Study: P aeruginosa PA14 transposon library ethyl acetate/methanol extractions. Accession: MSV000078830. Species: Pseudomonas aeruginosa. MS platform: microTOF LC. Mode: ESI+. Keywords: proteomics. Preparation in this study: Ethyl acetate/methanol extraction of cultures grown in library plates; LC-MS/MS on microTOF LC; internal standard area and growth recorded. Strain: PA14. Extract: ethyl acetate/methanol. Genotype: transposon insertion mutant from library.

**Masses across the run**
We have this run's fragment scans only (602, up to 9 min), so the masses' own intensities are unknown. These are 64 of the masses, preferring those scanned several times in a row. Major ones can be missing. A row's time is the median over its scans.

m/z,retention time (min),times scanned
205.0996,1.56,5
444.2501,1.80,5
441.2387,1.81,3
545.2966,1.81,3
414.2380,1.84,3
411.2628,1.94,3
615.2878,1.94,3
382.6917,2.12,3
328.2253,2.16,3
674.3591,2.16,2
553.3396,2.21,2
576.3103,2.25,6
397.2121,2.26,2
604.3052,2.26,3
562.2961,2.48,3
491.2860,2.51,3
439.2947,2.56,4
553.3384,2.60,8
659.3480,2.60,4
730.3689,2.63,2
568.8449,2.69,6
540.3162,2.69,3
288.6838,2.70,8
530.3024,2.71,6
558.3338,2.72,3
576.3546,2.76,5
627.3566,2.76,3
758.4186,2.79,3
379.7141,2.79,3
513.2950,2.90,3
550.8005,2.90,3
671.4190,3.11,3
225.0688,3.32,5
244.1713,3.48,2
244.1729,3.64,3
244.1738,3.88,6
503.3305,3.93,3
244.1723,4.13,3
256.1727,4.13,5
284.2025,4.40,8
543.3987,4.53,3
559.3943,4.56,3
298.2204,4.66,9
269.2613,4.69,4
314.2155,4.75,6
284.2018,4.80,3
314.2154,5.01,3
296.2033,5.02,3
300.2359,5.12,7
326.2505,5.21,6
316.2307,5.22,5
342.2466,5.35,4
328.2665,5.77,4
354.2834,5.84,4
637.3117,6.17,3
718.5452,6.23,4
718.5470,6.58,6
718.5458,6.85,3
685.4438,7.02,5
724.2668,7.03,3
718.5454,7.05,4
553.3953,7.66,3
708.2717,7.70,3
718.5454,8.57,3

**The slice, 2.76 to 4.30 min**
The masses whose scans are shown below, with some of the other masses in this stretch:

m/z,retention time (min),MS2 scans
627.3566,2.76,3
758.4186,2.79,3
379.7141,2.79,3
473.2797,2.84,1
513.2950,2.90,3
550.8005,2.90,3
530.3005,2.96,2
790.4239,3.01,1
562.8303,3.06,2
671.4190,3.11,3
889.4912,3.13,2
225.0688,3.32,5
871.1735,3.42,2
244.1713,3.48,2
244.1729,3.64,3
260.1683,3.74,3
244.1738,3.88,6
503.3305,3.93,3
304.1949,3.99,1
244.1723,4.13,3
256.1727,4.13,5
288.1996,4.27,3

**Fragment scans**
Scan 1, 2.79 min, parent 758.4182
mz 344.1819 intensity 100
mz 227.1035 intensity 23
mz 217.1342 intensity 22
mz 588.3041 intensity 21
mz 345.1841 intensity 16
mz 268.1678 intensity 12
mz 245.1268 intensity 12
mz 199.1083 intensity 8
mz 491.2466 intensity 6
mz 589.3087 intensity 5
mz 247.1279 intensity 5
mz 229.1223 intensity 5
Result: Likely formula C37H55N7O10 ([M+H]+, ion C37H56N7O10+). Confidence 0.88.
Peaks: 229.1223: C15H17O2+; 217.1342: C13H17N2O+; 199.1083: C9H15N2O3+
Structure candidates for C37H55N7O10 [M+H]+, most likely first: 22% CC(NC(=O)C(N)C(C)C)C(=O)N1CCCC1C(=O)NC(Cc1ccccc1)C(=O)N1CCCC1C(=O)NC(CCC(=O)O)C(=O)NC(C(=O)O)C(C)C (in silico); 78% none of these

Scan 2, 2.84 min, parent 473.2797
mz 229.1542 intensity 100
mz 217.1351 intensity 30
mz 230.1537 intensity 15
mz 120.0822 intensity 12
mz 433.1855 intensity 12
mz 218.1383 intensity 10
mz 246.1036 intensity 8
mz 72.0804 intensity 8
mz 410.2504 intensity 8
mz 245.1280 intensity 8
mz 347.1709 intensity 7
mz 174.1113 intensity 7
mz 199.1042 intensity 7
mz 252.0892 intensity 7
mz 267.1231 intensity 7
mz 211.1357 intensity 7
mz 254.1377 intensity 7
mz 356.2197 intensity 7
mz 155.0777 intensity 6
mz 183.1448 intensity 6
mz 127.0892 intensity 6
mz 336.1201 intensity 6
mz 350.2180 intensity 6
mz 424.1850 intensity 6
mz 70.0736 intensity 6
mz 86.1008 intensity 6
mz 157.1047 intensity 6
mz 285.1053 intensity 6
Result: Likely formula C25H36N4O5 ([M+H]+, ion C25H37N4O5+). Confidence 0.84. Likely class: Polypeptides. A better scan would help confirm this.
Peaks: 347.1709: C17H23N4O4+; 254.1377: C13H20NO4+; 246.1036: C16H12N3+; 245.1280: C14H17N2O2+; 230.1537: C15H20NO+; 229.1542: C11H21N2O3+; 217.1351: C13H17N2O+; 199.1042: C4H15N4O5+; 174.1113: C8H16NO3+; 120.0822: C8H10N+; 72.0804: C4H10N+
Structure candidates for C25H36N4O5 [M+H]+, most likely first: 15% CCC(C)C(NC(=O)C1CCCN1C(=O)C(Cc1ccccc1)NC(=O)C1CCCN1)C(=O)O (in silico); 3% CC(C)CC(NC(=O)C1CCCN1C(=O)C(Cc1ccccc1)NC(=O)C1CCCN1)C(=O)O (in silico); 82% none of these

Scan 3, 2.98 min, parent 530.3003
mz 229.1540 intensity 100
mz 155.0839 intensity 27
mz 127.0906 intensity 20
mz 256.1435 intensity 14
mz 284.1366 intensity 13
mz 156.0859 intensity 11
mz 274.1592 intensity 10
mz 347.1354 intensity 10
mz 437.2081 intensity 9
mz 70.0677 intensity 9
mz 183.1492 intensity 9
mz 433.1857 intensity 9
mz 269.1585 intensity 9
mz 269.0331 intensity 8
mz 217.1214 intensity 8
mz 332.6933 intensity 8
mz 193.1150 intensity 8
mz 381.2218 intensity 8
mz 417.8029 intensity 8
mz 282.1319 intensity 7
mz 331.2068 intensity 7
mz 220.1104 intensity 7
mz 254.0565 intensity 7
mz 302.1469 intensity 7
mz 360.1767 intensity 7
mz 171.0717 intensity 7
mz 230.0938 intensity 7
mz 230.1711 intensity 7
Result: Tentative composition C27H40N5O6+. Confidence 0.58.
Peaks: 437.2081: C25H29N2O5+; 360.1767: C20H26NO5+; 347.1354: C16H19N4O5+; 331.2068: C24H27O+; 274.1592: C20H20N+; 256.1435: C15H18N3O+; 254.0565: C13H8N3O3+; 229.1540: C11H21N2O3+; 217.1214: C14H17O2+; 183.1492: C10H19N2O+; 155.0839: C12H11+
Structure candidates for C27H39N5O6 [M+H]+, most likely first: 21% CCC(C)C(NC(=O)C1CCCN1C(=O)C(Cc1ccccc1)NC(=O)C1CCCN1C(=O)CN)C(=O)O; 4% CC(C)CC(NC(=O)C1CCCN1C(=O)C(Cc1ccccc1)NC(=O)C1CCCN1C(=O)CN)C(=O)O; 75% none of these

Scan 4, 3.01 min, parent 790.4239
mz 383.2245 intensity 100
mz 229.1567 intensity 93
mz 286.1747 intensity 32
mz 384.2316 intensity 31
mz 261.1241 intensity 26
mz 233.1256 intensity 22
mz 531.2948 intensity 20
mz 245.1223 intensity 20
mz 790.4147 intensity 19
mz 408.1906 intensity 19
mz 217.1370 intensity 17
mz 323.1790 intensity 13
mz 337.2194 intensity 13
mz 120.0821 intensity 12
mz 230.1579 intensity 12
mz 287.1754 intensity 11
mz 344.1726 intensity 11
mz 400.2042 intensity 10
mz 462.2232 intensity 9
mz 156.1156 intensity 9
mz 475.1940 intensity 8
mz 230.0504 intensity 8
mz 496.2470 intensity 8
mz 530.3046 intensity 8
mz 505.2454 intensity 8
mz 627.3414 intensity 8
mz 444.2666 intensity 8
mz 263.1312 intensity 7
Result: Tentative composition C41H56N7O9+. A better scan would help confirm this. Confidence 0.53.
Peaks: 790.4147: C41H56N7O9+ precursor; 261.1241: C14H17N2O3+; 233.1256: C8H17N4O4+; 120.0821: C8H10N+
Structure candidates for C41H55N7O9 [M+H]+, most likely first: 27% CCC(C)C(NC(=O)C1CCCN1C(=O)CNC(=O)C1CCCN1C(=O)C(Cc1ccccc1)NC(=O)C1CCCN1C(=O)C(N)Cc1ccc(O)cc1)C(=O)O; 73% none of these

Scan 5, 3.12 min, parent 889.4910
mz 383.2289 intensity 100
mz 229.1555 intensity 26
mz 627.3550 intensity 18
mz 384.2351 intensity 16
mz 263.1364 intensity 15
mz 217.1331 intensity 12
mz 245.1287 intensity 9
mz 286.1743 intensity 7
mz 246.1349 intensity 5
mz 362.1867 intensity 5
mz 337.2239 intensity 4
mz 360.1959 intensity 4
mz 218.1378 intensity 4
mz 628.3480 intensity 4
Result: [M+H]+ of C46H64N8O10; a weak lead is CCC(C)C(NC(=O)C1CCCN1C(=O)CNC(=O)C1CCCN1C(=O)C(Cc1ccccc1)NC(=O)C1CCCN1C(=O)C(Cc1ccc(O)cc1)NC(=O)C(N)C(C)C)C(=O)O or something close to it. Confidence 0.51. Likely class: Carboxylic acids and derivatives.
Peaks: 229.1555: C11H21N2O3+; 217.1331: C13H17N2O+
Structure candidates for C46H64N8O10 [M+H]+, most likely first: 38% CCC(C)C(NC(=O)C1CCCN1C(=O)CNC(=O)C1CCCN1C(=O)C(Cc1ccccc1)NC(=O)C1CCCN1C(=O)C(Cc1ccc(O)cc1)NC(=O)C(N)C(C)C)C(=O)O; 62% none of these

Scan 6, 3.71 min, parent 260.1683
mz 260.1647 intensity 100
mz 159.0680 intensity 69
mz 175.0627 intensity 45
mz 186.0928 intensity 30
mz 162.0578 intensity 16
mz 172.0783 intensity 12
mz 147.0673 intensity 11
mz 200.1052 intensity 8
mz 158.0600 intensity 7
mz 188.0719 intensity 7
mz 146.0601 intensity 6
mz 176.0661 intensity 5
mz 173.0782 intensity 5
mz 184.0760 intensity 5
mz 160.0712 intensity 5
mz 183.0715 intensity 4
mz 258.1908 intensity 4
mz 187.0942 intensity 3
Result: Reads as calcium adduct ion (CaC15H26N+). Confidence 0.70.

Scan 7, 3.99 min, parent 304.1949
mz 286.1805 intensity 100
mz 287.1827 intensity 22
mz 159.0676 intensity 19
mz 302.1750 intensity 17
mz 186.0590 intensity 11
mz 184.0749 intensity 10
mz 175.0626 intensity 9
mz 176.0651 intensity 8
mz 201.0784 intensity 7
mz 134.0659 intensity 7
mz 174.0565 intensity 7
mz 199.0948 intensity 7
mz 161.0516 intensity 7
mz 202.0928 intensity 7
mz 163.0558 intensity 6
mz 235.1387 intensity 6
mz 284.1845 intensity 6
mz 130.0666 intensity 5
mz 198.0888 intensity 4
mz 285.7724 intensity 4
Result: Tentative composition C18H26NO3+. Confidence 0.75.
Peaks: 286.1805: C18H24NO2+ loss of H2O; 174.0565: C10H8NO2+; 163.0558: C13H7+; 130.0666: C9H8N+

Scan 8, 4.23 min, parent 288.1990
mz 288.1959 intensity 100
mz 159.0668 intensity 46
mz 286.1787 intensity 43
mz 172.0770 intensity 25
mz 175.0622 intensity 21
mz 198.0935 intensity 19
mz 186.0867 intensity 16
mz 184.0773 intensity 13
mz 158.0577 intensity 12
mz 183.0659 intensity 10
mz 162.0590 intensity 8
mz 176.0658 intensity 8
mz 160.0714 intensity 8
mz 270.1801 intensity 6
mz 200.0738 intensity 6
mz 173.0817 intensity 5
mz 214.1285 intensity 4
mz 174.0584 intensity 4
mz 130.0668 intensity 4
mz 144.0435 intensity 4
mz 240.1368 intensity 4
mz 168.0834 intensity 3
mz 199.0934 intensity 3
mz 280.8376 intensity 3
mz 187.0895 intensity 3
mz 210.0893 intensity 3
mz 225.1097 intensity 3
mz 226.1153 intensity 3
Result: Composition C18H26NO2+; not identified further.

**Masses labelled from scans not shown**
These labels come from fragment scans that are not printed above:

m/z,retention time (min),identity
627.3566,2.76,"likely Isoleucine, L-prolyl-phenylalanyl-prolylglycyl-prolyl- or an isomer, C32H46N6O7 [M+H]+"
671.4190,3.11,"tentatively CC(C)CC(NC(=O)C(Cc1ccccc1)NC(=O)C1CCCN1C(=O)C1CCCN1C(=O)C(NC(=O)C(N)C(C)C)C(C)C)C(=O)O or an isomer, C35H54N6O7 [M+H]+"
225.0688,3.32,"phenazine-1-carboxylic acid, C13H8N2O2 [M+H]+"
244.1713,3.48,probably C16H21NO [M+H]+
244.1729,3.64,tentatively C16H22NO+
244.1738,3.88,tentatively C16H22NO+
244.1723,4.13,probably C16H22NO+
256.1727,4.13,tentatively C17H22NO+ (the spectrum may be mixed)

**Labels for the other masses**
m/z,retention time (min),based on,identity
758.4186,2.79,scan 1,probably C37H55N7O10 [M+H]+
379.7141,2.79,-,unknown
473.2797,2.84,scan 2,probably C25H36N4O5 [M+H]+
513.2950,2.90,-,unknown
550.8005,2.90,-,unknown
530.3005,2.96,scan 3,tentatively C27H40N5O6+
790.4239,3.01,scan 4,tentatively C41H56N7O9+
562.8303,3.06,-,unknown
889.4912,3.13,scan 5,"tentatively CCC(C)C(NC(=O)C1CCCN1C(=O)CNC(=O)C1CCCN1C(=O)C(Cc1ccccc1)NC(=O)C1CCCN1C(=O)C(Cc1ccc(O)cc1)NC(=O)C(N)C(C)C)C(=O)O or an isomer, C46H64N8O10 [M+H]+"
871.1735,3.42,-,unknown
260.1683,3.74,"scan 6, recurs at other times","probably a calcium adduct ion (perhaps background, or a peak's tail)"
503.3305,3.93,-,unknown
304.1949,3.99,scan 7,tentatively C18H26NO3+
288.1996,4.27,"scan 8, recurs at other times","probably C18H26NO2+ (perhaps background, or a peak's tail)"